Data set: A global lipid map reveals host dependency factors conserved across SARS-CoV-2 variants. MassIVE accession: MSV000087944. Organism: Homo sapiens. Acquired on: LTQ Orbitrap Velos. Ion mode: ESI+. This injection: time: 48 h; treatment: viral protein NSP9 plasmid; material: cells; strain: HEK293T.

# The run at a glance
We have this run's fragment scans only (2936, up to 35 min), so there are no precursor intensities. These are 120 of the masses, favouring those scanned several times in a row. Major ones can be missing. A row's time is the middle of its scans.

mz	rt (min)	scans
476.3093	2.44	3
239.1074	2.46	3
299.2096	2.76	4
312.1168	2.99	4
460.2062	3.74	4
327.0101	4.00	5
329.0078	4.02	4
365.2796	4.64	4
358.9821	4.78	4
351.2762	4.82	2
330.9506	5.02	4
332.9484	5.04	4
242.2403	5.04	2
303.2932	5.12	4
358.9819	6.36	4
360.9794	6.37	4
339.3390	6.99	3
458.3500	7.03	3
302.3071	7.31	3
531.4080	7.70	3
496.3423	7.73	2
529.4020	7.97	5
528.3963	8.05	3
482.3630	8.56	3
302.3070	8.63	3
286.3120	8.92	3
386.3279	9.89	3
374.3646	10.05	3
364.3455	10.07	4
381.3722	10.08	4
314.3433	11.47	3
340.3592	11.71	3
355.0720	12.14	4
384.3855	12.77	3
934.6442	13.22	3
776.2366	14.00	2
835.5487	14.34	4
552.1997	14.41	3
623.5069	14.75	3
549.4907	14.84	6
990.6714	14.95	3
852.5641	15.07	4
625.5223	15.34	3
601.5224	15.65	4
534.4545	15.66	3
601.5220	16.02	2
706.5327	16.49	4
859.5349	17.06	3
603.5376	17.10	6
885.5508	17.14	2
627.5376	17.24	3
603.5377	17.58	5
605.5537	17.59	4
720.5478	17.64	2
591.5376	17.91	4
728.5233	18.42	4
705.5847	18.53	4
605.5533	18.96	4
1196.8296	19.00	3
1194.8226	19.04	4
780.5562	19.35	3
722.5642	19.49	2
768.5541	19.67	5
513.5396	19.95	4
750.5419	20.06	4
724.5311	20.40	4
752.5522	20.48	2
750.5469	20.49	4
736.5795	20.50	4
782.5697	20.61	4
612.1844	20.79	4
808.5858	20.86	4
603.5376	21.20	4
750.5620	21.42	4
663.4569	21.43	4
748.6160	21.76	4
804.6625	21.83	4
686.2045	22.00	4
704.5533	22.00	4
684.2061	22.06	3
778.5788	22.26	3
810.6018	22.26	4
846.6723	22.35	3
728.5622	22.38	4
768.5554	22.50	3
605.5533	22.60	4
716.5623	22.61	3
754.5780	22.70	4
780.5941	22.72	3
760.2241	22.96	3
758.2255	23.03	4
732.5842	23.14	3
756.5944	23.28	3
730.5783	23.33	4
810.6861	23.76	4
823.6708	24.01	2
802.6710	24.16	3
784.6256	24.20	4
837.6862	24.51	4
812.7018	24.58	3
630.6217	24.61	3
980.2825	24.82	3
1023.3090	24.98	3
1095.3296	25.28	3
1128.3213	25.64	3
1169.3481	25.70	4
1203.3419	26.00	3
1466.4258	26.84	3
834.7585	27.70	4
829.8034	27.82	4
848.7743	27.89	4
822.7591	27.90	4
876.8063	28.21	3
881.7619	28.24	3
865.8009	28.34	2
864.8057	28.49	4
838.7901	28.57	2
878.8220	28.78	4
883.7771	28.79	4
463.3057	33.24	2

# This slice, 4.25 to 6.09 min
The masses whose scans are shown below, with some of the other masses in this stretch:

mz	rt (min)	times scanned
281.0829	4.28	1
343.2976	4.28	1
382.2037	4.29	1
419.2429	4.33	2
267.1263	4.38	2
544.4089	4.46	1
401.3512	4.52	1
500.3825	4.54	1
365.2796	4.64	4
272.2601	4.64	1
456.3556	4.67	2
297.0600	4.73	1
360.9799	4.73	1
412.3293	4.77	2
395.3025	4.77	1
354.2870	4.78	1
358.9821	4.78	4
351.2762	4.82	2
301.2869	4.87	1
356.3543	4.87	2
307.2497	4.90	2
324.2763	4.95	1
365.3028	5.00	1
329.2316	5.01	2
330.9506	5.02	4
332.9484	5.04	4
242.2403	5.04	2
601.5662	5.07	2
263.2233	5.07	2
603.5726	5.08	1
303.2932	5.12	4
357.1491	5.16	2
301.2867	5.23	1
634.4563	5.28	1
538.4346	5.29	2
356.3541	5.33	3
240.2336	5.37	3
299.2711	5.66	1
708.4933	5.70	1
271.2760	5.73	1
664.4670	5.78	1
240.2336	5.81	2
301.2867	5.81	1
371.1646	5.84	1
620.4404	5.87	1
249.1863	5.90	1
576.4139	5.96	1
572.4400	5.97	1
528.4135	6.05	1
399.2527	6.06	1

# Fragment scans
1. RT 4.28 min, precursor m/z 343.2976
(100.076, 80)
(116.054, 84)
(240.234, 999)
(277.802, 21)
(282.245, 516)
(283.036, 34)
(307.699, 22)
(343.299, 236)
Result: Composition C19H39N2O3+; not identified further. Estimated probability 1.00.
Peak assignments:
  100.076 C5H10NO+
  240.234 C15H30NO+
  282.245 C17H32NO2+ loss of C2H7NO
  343.299 C19H39N2O3+ precursor

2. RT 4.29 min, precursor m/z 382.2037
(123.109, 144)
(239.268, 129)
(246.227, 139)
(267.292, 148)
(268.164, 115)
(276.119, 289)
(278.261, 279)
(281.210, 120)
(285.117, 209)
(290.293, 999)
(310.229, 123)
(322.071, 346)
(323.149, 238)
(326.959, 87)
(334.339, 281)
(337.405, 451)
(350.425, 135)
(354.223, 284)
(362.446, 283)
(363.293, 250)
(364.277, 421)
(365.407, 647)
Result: Ion formula probably C23H28NO4+. This ion alone may not settle the call. Much of the strong signal is not assigned to this ion.

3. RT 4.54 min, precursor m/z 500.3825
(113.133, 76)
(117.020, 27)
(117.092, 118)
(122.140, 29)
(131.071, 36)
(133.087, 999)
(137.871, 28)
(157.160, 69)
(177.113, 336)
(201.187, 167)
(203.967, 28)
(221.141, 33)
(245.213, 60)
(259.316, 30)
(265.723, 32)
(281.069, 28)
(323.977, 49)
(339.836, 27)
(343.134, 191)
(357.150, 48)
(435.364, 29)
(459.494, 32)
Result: Ion C24H54NO9+, likely [M+NH4]+ of C24H50O9; structure open. Estimated probability 0.96. Likely class: Organooxygen compounds.
Ranked candidates for C24H50O9 [M+NH4]+:
  CCCCCCCCOCCOCCOCCOCCOCCOCCOCCOCCO (47%)
  CCCCC(CC)COCCOCCOCCOCCOCCOCCOCCOCCO (9%)
  other (44%)
Peak assignments:
  113.133 C8H17+
  117.092 C6H13O2+
  133.087 C6H13O3+
  157.160 C10H21O+
  177.113 C8H17O4+
  201.187 C12H25O2+
  245.213 C14H29O3+

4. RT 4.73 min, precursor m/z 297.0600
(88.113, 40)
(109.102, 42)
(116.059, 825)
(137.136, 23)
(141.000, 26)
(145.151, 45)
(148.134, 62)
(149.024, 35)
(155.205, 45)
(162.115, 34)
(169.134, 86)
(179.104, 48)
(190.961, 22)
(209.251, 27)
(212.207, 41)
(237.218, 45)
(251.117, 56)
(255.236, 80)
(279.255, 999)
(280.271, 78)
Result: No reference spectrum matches. No formula scored well.

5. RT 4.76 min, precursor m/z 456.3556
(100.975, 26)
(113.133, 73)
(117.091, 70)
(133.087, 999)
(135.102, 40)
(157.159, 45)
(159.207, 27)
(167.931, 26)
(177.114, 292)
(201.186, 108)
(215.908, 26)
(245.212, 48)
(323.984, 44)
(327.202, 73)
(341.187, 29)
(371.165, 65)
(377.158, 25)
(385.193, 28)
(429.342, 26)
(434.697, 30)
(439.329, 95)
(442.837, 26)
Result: Ion C22H50NO8+, likely [M+NH4]+ of C22H46O8; structure open. Estimated probability 0.98.
Peak assignments:
  113.133 C8H17+
  117.091 C6H13O2+
  133.087 C6H13O3+
  157.159 C10H21O+
  177.114 C8H17O4+
  201.186 C12H25O2+
  245.212 C14H29O3+
  439.329 C22H47O8+ loss of NH3

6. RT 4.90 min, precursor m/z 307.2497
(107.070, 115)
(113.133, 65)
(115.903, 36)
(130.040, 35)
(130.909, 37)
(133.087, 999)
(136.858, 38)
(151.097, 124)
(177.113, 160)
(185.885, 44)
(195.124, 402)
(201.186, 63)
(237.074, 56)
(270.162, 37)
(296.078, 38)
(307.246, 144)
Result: [M+H]+ of C16H34O5, probably CCCCCCCCOCCOCCOCCOCCO. Estimated probability 0.82. Likely class: Organooxygen compounds.
Ranked candidates for C16H34O5 [M+H]+:
  CCCCCCCCOCCOCCOCCOCCO (82%)
  other (18%)
Peak assignments:
  107.070 C4H11O3+
  113.133 C8H17+
  133.087 C6H13O3+
  151.097 C6H15O4+
  177.113 C8H17O4+
  195.124 C8H19O5+
  201.186 C12H25O2+

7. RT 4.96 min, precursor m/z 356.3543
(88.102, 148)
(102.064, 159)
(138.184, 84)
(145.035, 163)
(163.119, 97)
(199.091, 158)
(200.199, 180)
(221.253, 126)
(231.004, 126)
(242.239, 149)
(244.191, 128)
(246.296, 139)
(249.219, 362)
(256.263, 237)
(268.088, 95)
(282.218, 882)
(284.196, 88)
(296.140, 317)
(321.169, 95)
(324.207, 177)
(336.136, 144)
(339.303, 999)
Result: Ion formula probably C22H46NO2+. Much of the strong signal is not assigned to this ion.

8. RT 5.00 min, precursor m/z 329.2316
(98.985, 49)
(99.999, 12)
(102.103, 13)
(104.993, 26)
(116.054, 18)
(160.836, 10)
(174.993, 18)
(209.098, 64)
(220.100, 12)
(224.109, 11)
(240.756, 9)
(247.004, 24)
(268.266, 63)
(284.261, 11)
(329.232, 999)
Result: Composition C16H34NaO5+; not identified further. This ion alone may not settle the call.

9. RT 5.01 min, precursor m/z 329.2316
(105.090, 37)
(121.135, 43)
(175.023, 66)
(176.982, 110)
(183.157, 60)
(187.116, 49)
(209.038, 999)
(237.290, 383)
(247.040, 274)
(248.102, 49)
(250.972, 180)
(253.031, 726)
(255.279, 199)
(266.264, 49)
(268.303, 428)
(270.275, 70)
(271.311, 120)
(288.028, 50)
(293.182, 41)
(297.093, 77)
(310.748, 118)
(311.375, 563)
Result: Composition C16H34NaO5+; not identified further. This ion alone may not settle the call. Much of the strong signal is not assigned to this ion.

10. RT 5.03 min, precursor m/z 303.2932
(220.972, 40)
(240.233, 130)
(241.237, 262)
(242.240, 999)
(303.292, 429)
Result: Ion formula probably C17H37N2O2+. The selected precursor is its M+2 isotope peak.

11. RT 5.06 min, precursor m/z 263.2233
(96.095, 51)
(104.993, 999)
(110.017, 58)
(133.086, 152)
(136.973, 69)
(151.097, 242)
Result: Composition C14H31O4+; not identified further. This scan alone may not settle the call. Much of the strong signal is not assigned to this ion.

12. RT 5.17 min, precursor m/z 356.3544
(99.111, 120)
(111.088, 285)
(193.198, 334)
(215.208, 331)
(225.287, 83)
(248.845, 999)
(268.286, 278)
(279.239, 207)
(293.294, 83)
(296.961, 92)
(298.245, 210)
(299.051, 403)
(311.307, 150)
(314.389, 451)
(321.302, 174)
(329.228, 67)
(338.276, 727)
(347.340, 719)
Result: Ion formula probably C22H46NO2+. Much of the strong signal is not assigned to this ion.

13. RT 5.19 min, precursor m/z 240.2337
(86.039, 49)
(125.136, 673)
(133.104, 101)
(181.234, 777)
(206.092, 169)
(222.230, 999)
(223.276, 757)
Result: Ion formula probably C15H30NO+. This scan alone may not settle the call. Much of the strong signal is not assigned to this ion.

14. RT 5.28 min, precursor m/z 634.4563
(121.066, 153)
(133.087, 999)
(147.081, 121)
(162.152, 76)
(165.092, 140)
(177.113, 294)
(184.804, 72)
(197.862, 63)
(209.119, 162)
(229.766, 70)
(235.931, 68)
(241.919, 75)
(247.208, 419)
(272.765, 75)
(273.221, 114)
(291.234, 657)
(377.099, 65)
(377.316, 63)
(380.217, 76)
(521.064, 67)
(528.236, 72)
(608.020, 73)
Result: Nonoxynol-9, CCCCCCCCCc1ccc(OCCOCCOCCOCCOCCOCCOCCOCCOCCO)cc1 or a close isomer (C33H60O10, [M+NH4]+). Estimated probability 0.96. Likely class: Phenol ethers.
Ranked candidates for C33H60O10 [M+NH4]+:
  Nonoxynol-9, CCCCCCCCCc1ccc(OCCOCCOCCOCCOCCOCCOCCOCCOCCO)cc1 (36%)
  CCC(C)CC(C)(CC)c1ccc(OCCOCCOCCOCCOCCOCCOCCOCCOCCO)cc1 (6%)
  CCC(C)CCC(CC)c1ccc(OCCOCCOCCOCCOCCOCCOCCOCCOCCO)cc1 (5%)
  CCCCCCC(C)(C)c1ccc(OCCOCCOCCOCCOCCOCCOCCOCCOCCO)cc1 (4%)
  other (49%)
Peak assignments:
  121.066 C8H9O+
  133.087 C6H13O3+
  147.081 C10H11O+
  165.092 C10H13O2+
  177.113 C8H17O4+
  209.119 C12H17O3+
  247.208 C17H27O+
  291.234 C19H31O2+

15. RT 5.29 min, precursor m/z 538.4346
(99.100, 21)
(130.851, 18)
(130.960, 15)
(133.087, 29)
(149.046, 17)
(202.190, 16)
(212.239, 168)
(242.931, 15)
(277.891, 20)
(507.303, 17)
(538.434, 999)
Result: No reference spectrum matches. Tentative formulas, best first: C28H60NO8+, score 0.14. Low-mass fragments fit 149.046 C6H5N4O+, 133.087 C6H13O3+. Commonly read as 133.087 (polyethylene glycol unit), though other structures fit.

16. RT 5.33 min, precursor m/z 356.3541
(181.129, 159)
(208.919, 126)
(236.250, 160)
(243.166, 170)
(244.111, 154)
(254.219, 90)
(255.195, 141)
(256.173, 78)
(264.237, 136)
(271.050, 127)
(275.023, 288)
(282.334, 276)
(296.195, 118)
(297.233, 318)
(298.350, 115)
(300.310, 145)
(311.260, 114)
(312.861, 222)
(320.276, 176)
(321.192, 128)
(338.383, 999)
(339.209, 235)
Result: Ion formula probably C22H46NO2+. Much of the strong signal is not assigned to this ion.

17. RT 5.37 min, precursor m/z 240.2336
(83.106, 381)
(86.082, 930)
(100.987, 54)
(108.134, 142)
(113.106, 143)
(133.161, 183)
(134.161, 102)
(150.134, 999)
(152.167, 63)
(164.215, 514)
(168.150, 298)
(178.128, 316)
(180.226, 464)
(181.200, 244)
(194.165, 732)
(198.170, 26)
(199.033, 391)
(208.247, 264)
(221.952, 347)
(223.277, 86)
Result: Ion formula probably C15H30NO+. This scan alone may not settle the call. Much of the strong signal is not assigned to this ion.

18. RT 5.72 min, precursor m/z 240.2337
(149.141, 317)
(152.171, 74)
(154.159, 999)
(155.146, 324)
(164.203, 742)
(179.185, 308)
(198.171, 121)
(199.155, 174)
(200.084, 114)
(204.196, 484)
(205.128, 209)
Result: Ion formula probably C15H30NO+. This scan alone may not settle the call. Much of the strong signal is not assigned to this ion.

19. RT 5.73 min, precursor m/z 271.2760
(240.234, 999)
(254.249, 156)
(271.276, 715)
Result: Ion C16H35N2O+, likely [M+H]+ of C16H34N2O; structure open. Estimated probability 0.99.
Ranked candidates for C16H34N2O [M+H]+:
  N-[3-(methylamino)propyl]dodecanamide, CCCCCCCCCCCC(=O)NCCCNC (8%)
  N-(3-aminopropyl)-N-methyldodecanamide, CCCCCCCCCCCC(=O)N(C)CCCN (6%)
  other (86%)
Peak assignments:
  240.234 C15H30NO+ loss of CH5N
  254.249 C16H32NO+ loss of NH3
  271.276 C16H35N2O+ precursor

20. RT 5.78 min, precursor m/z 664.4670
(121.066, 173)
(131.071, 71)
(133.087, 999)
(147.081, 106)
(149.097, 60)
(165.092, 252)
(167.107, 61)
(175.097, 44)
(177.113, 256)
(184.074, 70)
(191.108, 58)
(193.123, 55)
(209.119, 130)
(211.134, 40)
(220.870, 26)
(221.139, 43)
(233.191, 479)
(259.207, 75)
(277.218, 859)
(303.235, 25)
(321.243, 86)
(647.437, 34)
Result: Ion C34H66NO11+, likely [M+NH4]+ of C34H62O11; structure open. Estimated probability 0.97. Likely class: Benzene and substituted derivatives.
Ranked candidates for C34H62O11 [M+NH4]+:
  Oxtoxynol-10, CC(C)(C)CC(C)(C)c1ccc(OCCOCCOCCOCCOCCOCCOCCOCCOCCOCCO)cc1 (47%)
  CCCCCCCCc1ccc(OCCOCCOCCOCCOCCOCCOCCOCCOCCOCCO)cc1 (9%)
  CCCCCC(C)(C)c1ccc(OCCOCCOCCOCCOCCOCCOCCOCCOCCOCCO)cc1 (3%)
  other (41%)
Peak assignments:
  121.066 C8H9O+
  131.071 C6H11O3+
  133.087 C6H13O3+
  147.081 C10H11O+
  149.097 C10H13O+
  165.092 C10H13O2+
  167.107 C10H15O2+
  175.097 C8H15O4+
  177.113 C8H17O4+
  191.108 C12H15O2+
  193.123 C12H17O2+
  209.119 C12H17O3+
  211.134 C12H19O3+
  221.139 C10H21O5+
  233.191 C16H25O+
  259.207 C18H27O+
  277.218 C18H29O2+

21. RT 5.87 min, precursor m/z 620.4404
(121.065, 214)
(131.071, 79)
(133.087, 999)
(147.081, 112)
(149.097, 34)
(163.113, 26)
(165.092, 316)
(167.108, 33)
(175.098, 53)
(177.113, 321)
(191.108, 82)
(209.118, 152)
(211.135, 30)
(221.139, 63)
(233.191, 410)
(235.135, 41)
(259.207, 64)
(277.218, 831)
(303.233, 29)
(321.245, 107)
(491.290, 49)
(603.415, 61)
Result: Ion C32H62NO10+, likely [M+NH4]+ of C32H58O10; structure open. Estimated probability 1.00. Likely class: Benzene and substituted derivatives.
Ranked candidates for C32H58O10 [M+NH4]+:
  Igepal CA, CC(C)(C)CC(C)(C)c1ccc(OCCOCCOCCOCCOCCOCCOCCOCCOCCO)cc1 (44%)
  CCCCCCCCc1ccc(OCCOCCOCCOCCOCCOCCOCCOCCOCCO)cc1 (14%)
  other (42%)
Peak assignments:
  121.065 C8H9O+
  131.071 C6H11O3+
  133.087 C6H13O3+
  147.081 C10H11O+
  165.092 C10H13O2+
  175.098 C8H15O4+
  177.113 C8H17O4+
  191.108 C12H15O2+
  209.118 C12H17O3+
  233.191 C16H25O+
  235.135 C14H19O3+
  259.207 C18H27O+
  277.218 C18H29O2+
  321.245 C20H33O3+
  603.415 C32H59O10+ loss of NH3

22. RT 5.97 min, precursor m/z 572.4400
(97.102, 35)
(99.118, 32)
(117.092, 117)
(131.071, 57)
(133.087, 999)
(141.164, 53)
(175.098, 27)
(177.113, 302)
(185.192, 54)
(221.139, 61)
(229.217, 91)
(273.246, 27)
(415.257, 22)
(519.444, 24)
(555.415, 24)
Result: Ion C28H62NO10+, likely [M+NH4]+ of C28H58O10; structure open. Estimated probability 0.99. Likely class: Organooxygen compounds.
Ranked candidates for C28H58O10 [M+NH4]+:
  CCCCCCCCCCOCCOCCOCCOCCOCCOCCOCCOCCOCCO (50%)
  CC(C)CCCCCCCOCCOCCOCCOCCOCCOCCOCCOCCOCCO (5%)
  other (45%)
Peak assignments:
  117.092 C6H13O2+
  131.071 C6H11O3+
  133.087 C6H13O3+
  141.164 C10H21+
  177.113 C8H17O4+
  185.192 C12H25O+
  221.139 C10H21O5+
  229.217 C14H29O2+

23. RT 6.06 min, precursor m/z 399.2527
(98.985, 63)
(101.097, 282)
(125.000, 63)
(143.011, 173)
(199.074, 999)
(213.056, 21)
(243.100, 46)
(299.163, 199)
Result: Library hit: Tri(butoxyethyl)phosphate; C18H39O7P; [M+H]+; CCCCOCCOP(=O)(OCCOCCCC)OCCOCCCC. Isomers are not excluded.
Peak assignments:
  98.985 H4O4P+
  101.097 C6H13O+
  125.000 C2H6O4P+
  143.011 C2H8O5P+
  199.074 C6H16O5P+
  243.100 C8H20O6P+
  299.163 C12H28O6P+

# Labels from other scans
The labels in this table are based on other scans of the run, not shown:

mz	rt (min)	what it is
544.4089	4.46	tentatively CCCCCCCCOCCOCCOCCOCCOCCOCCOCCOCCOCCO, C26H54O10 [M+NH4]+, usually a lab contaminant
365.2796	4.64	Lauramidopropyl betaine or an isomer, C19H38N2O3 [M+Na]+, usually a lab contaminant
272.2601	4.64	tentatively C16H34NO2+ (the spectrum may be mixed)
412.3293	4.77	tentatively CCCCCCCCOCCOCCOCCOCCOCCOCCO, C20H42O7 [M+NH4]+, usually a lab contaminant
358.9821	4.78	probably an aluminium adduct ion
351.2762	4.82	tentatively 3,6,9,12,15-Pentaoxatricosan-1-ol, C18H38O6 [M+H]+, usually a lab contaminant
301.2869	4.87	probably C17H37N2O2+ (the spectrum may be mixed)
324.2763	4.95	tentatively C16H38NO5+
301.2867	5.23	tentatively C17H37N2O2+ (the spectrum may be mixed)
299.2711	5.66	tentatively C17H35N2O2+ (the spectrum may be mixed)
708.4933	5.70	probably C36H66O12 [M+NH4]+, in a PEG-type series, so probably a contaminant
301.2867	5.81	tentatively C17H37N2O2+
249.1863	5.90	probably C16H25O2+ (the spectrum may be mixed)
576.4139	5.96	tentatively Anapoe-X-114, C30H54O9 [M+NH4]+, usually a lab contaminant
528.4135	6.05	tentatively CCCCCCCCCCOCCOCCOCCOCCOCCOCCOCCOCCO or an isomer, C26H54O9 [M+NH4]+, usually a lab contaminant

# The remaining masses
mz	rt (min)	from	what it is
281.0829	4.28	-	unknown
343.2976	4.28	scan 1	C19H39N2O3+
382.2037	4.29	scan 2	tentatively C23H28NO4+ (the spectrum may be mixed)
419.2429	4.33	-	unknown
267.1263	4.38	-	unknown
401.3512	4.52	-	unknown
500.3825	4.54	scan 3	probably C24H50O9 [M+NH4]+
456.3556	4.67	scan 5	probably C22H46O8 [M+NH4]+
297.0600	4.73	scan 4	unknown
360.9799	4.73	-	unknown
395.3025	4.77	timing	probably [M+H]+ of the molecule that gives 412.3293 (tentatively CCCCCCCCOCCOCCOCCOCCOCCOCCO), usually a lab contaminant
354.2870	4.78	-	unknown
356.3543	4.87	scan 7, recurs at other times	tentatively C22H46NO2+ (the spectrum may be mixed) (perhaps background, or a peak's tail)
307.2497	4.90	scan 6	likely CCCCCCCCOCCOCCOCCOCCO, C16H34O5 [M+H]+, usually a lab contaminant
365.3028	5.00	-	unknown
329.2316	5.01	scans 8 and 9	probably C16H34NaO5+
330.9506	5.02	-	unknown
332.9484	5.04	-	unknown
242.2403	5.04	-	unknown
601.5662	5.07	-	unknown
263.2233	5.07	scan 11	probably C14H31O4+ (the spectrum may be mixed)
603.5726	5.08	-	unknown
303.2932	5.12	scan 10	perhaps an isotope peak of C17H37N2O2+
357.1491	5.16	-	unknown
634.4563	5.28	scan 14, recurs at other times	Nonoxynol-9 or an isomer, C33H60O10 [M+NH4]+, usually a lab contaminant (perhaps background, or a peak's tail)
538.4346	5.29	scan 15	unknown
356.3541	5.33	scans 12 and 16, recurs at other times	tentatively C22H46NO2+ (the spectrum may be mixed) (perhaps background, or a peak's tail)
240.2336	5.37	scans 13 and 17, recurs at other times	tentatively C15H30NO+ (the spectrum may be mixed) (perhaps background, or a peak's tail)
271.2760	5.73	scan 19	probably C16H34N2O [M+H]+
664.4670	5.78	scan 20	probably C34H62O11 [M+NH4]+, in a PEG-type series, so probably a contaminant
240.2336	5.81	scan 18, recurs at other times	tentatively C15H30NO+ (the spectrum may be mixed) (perhaps background, or a peak's tail)
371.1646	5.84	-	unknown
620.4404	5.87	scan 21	probably C32H58O10 [M+NH4]+, in a PEG-type series, so probably a contaminant
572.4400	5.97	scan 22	probably C28H58O10 [M+NH4]+, in a PEG-type series, so probably a contaminant
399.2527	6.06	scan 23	putatively Tri(butoxyethyl)phosphate, C18H39O7P [M+H]+, usually a lab contaminant

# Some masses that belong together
- At 4.77 min, 2 masses probably come from one molecule, tentatively CCCCCCCCOCCOCCOCCOCCOCCOCCO (C20H42O7), usually a lab contaminant: 412.3293 [M+NH4]+ and 395.3025 [M+H]+.